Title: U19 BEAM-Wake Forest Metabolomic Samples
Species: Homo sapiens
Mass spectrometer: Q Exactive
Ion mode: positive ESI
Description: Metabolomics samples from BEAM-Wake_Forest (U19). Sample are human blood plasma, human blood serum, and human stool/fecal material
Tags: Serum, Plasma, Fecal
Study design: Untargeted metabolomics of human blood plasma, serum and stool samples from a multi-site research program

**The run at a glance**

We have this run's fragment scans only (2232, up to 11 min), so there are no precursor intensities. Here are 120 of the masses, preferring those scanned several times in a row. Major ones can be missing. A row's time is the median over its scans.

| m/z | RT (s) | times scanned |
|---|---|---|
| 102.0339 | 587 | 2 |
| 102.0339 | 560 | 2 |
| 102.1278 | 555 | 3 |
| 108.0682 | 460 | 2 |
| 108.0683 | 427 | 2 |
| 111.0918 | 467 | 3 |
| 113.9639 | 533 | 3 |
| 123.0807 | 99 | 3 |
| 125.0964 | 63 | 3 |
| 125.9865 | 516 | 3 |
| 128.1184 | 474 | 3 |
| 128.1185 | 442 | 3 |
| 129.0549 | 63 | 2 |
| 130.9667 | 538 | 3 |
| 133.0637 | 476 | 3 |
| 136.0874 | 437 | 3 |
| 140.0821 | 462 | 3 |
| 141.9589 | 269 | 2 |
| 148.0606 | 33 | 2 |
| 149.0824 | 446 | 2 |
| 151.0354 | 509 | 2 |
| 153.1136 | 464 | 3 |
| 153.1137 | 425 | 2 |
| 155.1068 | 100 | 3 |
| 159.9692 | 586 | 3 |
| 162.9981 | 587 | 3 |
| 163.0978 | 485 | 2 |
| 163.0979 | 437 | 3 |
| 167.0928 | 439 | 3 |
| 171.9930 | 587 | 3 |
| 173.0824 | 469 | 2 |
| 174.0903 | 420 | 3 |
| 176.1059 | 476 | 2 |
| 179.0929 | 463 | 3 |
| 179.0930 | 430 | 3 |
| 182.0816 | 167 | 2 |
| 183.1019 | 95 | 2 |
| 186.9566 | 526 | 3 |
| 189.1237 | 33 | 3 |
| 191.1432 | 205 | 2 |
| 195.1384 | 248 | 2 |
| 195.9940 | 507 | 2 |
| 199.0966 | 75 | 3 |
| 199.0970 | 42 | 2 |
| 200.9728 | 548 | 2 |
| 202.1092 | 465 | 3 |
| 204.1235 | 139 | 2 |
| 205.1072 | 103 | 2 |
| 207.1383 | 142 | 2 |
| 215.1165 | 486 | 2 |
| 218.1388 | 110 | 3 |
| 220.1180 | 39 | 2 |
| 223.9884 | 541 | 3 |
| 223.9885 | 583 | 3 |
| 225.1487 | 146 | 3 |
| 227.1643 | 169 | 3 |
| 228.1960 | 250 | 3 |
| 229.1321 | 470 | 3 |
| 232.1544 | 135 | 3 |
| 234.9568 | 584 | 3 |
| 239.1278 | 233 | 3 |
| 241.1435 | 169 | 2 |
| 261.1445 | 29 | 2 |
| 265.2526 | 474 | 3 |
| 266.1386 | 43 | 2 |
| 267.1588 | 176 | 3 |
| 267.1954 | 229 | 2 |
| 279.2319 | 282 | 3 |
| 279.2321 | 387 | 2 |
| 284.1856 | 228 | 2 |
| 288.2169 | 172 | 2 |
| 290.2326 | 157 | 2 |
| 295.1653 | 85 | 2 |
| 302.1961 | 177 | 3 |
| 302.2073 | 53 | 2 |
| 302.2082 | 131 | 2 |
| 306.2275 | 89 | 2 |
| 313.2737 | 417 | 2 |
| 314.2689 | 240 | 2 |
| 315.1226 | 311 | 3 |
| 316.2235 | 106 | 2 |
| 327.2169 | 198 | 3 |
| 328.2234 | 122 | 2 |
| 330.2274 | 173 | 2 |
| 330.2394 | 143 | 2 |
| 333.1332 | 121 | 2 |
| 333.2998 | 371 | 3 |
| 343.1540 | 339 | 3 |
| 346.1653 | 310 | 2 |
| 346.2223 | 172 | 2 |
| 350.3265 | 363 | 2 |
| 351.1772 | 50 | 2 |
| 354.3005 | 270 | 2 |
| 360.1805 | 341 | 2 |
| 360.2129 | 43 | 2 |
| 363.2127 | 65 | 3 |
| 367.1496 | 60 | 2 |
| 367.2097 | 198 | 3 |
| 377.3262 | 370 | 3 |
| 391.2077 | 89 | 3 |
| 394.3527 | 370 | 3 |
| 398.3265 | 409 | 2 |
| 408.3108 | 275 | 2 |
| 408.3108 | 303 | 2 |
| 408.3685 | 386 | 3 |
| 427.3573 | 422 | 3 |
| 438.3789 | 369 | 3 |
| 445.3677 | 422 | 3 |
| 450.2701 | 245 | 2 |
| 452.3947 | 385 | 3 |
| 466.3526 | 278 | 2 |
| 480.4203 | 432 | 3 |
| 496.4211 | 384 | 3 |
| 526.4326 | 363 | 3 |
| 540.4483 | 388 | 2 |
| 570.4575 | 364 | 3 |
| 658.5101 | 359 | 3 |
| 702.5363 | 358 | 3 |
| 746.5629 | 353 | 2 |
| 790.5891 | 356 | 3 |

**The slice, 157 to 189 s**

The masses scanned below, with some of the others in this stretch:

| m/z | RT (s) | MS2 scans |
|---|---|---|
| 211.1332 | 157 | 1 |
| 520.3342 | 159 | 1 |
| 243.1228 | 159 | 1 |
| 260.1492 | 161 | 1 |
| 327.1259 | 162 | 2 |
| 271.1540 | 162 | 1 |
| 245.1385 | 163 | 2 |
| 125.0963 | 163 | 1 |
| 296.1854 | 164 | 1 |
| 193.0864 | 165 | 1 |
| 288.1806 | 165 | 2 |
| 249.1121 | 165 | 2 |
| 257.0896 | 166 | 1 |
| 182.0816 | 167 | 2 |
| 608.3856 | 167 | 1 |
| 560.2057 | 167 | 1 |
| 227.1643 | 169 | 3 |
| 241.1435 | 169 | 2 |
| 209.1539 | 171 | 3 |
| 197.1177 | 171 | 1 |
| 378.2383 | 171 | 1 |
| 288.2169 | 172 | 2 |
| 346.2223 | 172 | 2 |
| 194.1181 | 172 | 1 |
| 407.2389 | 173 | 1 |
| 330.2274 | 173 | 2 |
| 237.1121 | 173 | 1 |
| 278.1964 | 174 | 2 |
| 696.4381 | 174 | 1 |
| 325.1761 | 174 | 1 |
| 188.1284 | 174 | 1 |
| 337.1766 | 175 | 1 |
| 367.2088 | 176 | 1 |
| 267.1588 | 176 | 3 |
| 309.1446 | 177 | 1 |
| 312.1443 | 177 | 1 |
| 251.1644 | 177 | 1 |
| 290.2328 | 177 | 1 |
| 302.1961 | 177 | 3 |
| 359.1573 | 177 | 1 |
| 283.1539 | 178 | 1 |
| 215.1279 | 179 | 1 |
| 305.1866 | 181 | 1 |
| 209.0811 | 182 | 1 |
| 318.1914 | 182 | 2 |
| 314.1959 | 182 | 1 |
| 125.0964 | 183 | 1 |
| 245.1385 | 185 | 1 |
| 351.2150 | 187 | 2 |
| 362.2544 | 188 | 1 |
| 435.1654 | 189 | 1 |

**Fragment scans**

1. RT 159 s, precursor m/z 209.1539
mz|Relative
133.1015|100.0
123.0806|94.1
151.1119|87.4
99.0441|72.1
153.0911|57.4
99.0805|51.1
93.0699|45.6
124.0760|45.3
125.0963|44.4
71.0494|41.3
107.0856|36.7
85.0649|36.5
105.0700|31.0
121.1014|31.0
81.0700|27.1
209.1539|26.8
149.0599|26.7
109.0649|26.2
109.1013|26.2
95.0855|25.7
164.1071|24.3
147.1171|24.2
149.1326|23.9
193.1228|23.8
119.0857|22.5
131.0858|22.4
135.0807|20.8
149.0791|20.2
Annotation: Mass differences fit C4H8 to 153.0911, C2H4O2 to 149.1326. Ion C13H21O2+, likely [M+H]+ of C13H20O2; structure open.
Structure candidates for C13H20O2 [M+H]+, most likely first: CC(=O)C=CC12OC1(C)CCCC2(C)C (11%); 3,5,5-trimethyl-4-(3-oxobutyl)cyclohex-2-en-1-one, CC(=O)CCC1C(C)=CC(=O)CC1(C)C (9%); other (80%)

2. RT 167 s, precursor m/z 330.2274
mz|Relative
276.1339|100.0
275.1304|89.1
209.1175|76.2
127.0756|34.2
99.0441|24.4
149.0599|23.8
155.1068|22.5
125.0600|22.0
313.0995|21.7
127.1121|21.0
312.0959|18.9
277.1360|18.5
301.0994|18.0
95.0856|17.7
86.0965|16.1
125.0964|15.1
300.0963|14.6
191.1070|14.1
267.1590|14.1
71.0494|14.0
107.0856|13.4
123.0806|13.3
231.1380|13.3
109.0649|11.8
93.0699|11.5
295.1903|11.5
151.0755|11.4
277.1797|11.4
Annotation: Mass differences fit H2O + NH3 to 295.1903. Tentative composition C17H32NO5+. This scan alone may not settle the call.

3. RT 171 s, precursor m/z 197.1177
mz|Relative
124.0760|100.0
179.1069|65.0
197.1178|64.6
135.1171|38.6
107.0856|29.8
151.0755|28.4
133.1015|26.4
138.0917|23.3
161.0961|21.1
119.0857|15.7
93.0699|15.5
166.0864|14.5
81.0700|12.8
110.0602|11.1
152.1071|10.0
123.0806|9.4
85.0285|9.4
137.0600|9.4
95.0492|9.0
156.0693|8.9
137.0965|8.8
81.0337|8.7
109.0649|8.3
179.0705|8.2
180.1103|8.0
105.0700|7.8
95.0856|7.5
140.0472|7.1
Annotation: Mass differences fit H2O to 179.1069, 2 H2O to 161.0961, C2H6O to 151.0755, CH2O2 + H2O to 133.1015. The ion is C11H17O3+.

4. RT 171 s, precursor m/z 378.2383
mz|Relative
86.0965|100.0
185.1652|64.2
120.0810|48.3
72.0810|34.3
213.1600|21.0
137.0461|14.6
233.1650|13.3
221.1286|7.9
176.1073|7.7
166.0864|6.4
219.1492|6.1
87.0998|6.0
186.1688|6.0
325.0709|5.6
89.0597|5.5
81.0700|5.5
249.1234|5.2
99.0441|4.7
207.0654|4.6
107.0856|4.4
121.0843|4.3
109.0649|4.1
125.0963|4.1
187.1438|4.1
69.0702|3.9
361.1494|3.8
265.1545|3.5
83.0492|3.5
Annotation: Ion C20H32N3O4+, likely [M+H]+ of C20H31N3O4; structure open. Class: Polypeptides.
Structure candidates for C20H31N3O4 [M+H]+, most likely first: Val-Leu-Phe, CC(C)CC(NC(=O)C(N)C(C)C)C(=O)NC(Cc1ccccc1)C(=O)O (19%); Val-Ile-Phe, CCC(C)C(NC(=O)C(N)C(C)C)C(=O)NC(Cc1ccccc1)C(=O)O (8%); other (73%)

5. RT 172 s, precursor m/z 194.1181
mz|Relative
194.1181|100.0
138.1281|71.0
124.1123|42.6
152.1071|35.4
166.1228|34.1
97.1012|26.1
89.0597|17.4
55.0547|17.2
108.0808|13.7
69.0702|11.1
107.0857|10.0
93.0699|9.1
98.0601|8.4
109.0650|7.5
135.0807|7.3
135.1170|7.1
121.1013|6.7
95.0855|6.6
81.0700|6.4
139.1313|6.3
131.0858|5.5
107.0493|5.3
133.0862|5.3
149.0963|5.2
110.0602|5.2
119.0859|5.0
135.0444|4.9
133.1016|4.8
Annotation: Mass differences fit CO to 166.1228, C2H2O to 152.1071. Tentative composition C11H16NO2+. This scan alone may not settle the call.

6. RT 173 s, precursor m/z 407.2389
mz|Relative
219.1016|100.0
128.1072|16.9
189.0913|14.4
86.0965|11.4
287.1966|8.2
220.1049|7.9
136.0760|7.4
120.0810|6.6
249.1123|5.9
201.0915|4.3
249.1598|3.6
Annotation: Fragments with one fitting formula: 136.0760 C8H10NO+, 128.1072 C7H14NO+, 120.0810 C8H10N+, 86.0965 C5H12N+. Candidate ion formulas, none certain: C18H35N2O8+, score 0.55.

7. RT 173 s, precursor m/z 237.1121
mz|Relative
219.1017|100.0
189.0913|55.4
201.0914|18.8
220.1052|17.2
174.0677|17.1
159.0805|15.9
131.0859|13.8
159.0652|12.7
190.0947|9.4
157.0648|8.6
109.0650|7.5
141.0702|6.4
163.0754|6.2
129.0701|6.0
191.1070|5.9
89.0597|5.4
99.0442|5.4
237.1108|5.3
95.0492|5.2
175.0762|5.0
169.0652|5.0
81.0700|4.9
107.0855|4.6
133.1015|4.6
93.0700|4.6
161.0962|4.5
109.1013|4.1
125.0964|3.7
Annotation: Ion C13H17O4+, likely [M+H]+ of C13H16O4; structure open.
Structure candidates for C13H16O4 [M+H]+, most likely first: COc1cc(C2OCC3COCC32)ccc1O (34%); COc1cc(C23COCC2COC3)ccc1O (14%); other (52%)

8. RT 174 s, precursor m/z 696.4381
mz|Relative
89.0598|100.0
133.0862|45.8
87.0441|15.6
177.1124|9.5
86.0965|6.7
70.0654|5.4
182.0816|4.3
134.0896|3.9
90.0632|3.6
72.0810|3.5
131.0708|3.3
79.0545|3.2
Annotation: [M+NH4]+ of C30H62O16, probably HO-PEG15-OH, OCCOCCOCCOCCOCCOCCOCCOCCOCCOCCOCCOCCOCCOCCOCCO. Class: Organooxygen compounds.
Structure candidates for C30H62O16 [M+NH4]+, most likely first: HO-PEG15-OH, OCCOCCOCCOCCOCCOCCOCCOCCOCCOCCOCCOCCOCCOCCOCCO (86%); other (14%)

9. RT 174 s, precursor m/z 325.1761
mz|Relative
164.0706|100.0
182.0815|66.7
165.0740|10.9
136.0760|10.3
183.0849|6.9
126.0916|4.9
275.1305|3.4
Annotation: Tentative composition C16H25N2O5+. Another ion of the same compound would help confirm this.

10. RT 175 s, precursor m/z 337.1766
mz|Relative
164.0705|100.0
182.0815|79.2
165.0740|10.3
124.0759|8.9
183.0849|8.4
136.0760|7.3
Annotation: Ion C17H25N2O5+, likely [M+H]+ of C17H24N2O5; structure open. This scan alone may not settle the call.

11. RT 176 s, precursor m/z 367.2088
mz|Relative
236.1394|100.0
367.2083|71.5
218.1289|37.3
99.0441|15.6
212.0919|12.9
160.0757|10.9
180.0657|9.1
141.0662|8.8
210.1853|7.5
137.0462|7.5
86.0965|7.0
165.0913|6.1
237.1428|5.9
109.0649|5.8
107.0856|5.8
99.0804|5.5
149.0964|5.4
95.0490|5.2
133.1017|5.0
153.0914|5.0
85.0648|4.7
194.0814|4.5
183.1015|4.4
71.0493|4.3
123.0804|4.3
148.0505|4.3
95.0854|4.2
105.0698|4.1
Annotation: Tentative composition C18H32NaO6+.

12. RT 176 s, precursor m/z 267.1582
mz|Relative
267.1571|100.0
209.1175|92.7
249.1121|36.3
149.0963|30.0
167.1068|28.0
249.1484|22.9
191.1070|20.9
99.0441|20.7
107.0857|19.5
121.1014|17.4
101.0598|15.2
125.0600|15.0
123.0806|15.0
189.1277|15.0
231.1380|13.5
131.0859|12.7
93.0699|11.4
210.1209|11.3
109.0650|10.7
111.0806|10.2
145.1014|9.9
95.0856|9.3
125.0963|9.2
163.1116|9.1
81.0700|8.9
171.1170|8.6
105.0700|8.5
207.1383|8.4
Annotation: Mass differences fit H2O to 249.1484, 2 H2O to 231.1380, C6H10O4 to 121.1014. Fragments with one fitting formula: 149.0963 C10H13O+, 121.1014 C9H13+, 107.0857 C8H11+, 101.0598 C5H9O2+, 99.0441 C5H7O2+.

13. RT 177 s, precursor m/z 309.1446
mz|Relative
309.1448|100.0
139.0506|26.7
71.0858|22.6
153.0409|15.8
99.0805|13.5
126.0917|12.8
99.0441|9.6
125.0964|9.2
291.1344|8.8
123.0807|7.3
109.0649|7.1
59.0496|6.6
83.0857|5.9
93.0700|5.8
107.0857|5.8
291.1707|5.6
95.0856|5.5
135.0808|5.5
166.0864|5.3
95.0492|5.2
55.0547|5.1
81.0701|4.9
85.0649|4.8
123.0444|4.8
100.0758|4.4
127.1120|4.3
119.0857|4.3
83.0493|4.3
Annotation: Mass differences fit H2O to 291.1344. Tentative composition C15H21N2O5+. The call may need more than this one scan.

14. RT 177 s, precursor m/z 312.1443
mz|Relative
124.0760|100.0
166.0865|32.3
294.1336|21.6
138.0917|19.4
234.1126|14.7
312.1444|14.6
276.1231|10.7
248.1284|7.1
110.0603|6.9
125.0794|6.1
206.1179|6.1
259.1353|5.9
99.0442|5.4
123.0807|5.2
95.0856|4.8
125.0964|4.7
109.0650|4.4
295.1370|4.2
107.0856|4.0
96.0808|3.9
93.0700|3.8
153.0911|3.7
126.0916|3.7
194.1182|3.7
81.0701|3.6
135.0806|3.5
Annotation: The ion is C15H22NO6+.

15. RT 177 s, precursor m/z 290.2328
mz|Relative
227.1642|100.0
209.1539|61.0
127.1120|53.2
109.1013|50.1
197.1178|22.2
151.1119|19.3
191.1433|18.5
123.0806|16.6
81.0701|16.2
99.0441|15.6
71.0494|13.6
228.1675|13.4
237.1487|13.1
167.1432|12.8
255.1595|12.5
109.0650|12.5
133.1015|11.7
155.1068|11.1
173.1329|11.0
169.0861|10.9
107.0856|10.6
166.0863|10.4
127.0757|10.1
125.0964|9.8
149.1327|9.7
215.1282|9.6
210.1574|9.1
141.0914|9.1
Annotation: Ion C15H32NO4+, likely [M+NH4]+ of C15H28O4; structure open.

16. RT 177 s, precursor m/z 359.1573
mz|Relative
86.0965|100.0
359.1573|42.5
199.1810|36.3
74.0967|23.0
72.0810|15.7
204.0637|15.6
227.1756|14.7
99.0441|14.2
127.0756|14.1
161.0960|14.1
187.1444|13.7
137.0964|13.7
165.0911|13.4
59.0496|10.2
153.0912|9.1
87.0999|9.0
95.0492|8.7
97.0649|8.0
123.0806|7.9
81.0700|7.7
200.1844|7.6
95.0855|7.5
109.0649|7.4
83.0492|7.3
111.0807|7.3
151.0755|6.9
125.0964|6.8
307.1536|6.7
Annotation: Elutes with scan 10, and the two masses fit one molecule, C17H24N2O5, as [M+H]+ there and [M+Na]+ here. That would make the ion C17H24N2NaO5+.

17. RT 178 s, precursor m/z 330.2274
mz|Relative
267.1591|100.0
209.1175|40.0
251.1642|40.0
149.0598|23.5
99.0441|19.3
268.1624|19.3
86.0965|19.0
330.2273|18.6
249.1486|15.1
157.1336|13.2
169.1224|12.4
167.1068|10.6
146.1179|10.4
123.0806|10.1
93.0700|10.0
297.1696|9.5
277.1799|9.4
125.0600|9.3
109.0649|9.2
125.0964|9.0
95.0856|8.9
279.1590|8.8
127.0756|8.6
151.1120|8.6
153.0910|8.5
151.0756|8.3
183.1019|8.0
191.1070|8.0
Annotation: Tentative composition C17H32NO5+.

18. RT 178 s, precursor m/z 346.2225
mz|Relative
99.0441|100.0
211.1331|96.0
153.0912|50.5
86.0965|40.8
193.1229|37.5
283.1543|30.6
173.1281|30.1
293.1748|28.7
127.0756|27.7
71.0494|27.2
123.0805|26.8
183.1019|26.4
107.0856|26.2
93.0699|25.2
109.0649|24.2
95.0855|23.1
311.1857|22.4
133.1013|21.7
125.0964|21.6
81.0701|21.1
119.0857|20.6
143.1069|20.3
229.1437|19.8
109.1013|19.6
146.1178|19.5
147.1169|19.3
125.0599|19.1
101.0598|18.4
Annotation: Mass differences fit H2O + NH3 to 311.1857. Tentative composition C17H32NO6+.

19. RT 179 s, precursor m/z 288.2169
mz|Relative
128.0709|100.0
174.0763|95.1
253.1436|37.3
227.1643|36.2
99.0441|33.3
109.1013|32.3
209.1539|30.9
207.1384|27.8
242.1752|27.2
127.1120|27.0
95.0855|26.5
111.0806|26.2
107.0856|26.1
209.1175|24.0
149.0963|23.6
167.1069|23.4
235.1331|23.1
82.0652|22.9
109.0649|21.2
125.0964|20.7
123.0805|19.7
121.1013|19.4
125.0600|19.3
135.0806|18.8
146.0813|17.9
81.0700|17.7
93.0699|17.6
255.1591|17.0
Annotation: Mass differences fit C2H6O to 242.1752. Tentative composition C15H30NO4+. This scan alone may not settle the call.

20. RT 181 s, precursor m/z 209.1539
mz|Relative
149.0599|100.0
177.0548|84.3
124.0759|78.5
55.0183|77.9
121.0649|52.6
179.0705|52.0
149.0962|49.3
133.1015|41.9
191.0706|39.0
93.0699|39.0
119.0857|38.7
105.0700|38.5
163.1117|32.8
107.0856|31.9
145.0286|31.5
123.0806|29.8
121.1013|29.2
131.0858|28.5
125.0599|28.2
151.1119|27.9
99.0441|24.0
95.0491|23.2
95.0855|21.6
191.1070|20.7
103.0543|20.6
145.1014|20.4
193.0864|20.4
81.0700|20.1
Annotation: Mass differences fit C2H6O to 163.1117. The ion is C13H21O2+.

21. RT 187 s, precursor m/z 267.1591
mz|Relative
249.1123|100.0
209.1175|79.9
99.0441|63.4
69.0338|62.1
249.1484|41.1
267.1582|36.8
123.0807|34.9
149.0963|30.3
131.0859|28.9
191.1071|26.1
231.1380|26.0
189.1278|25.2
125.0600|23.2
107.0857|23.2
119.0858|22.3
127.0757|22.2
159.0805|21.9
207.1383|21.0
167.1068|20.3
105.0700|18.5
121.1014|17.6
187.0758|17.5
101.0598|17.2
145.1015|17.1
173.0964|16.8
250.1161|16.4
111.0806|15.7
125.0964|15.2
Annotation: Mass differences fit H2O to 249.1484, 2 H2O to 231.1380, C2H4O2 to 207.1383, C6H10O4 to 121.1014. The ion is C15H23O4+. This scan alone may not settle the call.

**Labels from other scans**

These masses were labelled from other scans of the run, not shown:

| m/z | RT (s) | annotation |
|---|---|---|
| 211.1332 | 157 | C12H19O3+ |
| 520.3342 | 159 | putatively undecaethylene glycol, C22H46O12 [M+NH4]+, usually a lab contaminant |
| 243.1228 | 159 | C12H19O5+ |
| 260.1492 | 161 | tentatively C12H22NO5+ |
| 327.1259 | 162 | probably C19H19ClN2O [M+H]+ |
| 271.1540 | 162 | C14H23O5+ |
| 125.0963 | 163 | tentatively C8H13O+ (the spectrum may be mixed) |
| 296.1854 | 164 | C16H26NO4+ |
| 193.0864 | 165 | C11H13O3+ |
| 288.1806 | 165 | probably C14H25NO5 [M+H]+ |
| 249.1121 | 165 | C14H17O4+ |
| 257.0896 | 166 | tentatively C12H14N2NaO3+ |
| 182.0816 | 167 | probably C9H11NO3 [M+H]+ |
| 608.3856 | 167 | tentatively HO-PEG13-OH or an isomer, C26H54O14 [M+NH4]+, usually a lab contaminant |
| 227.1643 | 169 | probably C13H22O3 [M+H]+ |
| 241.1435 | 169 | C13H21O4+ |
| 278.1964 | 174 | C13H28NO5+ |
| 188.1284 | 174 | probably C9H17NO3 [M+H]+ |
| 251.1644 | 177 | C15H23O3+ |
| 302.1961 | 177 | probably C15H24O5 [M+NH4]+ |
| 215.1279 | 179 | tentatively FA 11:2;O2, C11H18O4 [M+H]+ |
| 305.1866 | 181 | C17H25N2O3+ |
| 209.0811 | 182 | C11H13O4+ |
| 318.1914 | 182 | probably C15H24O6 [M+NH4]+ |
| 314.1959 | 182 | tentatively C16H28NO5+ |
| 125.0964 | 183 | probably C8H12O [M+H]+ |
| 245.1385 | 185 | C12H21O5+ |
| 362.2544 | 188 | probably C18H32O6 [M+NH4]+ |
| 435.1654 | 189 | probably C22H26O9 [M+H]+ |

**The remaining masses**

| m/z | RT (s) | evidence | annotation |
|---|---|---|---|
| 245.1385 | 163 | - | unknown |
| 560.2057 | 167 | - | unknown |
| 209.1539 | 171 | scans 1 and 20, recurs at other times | probably C13H20O2 [M+H]+ (perhaps background, or a peak's tail) |
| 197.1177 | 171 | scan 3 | C11H17O3+ |
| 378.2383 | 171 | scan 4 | probably C20H31N3O4 [M+H]+ |
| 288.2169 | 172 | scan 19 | tentatively C15H30NO4+ |
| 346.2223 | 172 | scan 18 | tentatively C17H32NO6+ |
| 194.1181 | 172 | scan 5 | tentatively C11H16NO2+ |
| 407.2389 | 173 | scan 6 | unknown |
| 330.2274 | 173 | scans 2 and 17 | tentatively C17H32NO5+ |
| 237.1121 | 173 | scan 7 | probably C13H16O4 [M+H]+ |
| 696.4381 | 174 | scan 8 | likely HO-PEG15-OH, C30H62O16 [M+NH4]+, usually a lab contaminant |
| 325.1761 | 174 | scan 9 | tentatively C16H25N2O5+ |
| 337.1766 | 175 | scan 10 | probably C17H24N2O5 [M+H]+ |
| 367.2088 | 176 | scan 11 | tentatively C18H32NaO6+ |
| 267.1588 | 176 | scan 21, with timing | probably [M+H-H2O]+ of the molecule that gives 302.1961 (C15H24O5) |
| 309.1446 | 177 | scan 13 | tentatively C15H21N2O5+ |
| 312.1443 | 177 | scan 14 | C15H22NO6+ |
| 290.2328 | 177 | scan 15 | probably C15H28O4 [M+NH4]+ |
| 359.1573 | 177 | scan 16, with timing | probably [M+Na]+ of the molecule that gives 337.1766 (C17H24N2O5) |
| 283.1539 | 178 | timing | probably [M+H-H2O]+ of the molecule that gives 318.1914 (C15H24O6) |
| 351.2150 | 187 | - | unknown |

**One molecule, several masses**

- At 175 s, 2 masses probably come from one molecule, C17H24N2O5: 337.1766 [M+H]+ and 359.1573 [M+Na]+.
- At 177 s, 2 masses probably come from one molecule, C15H24O5: 302.1961 [M+NH4]+ and 267.1588 [M+H-H2O]+.
- At 182 s, 2 masses probably come from one molecule, C15H24O6: 318.1914 [M+NH4]+ and 283.1539 [M+H-H2O]+.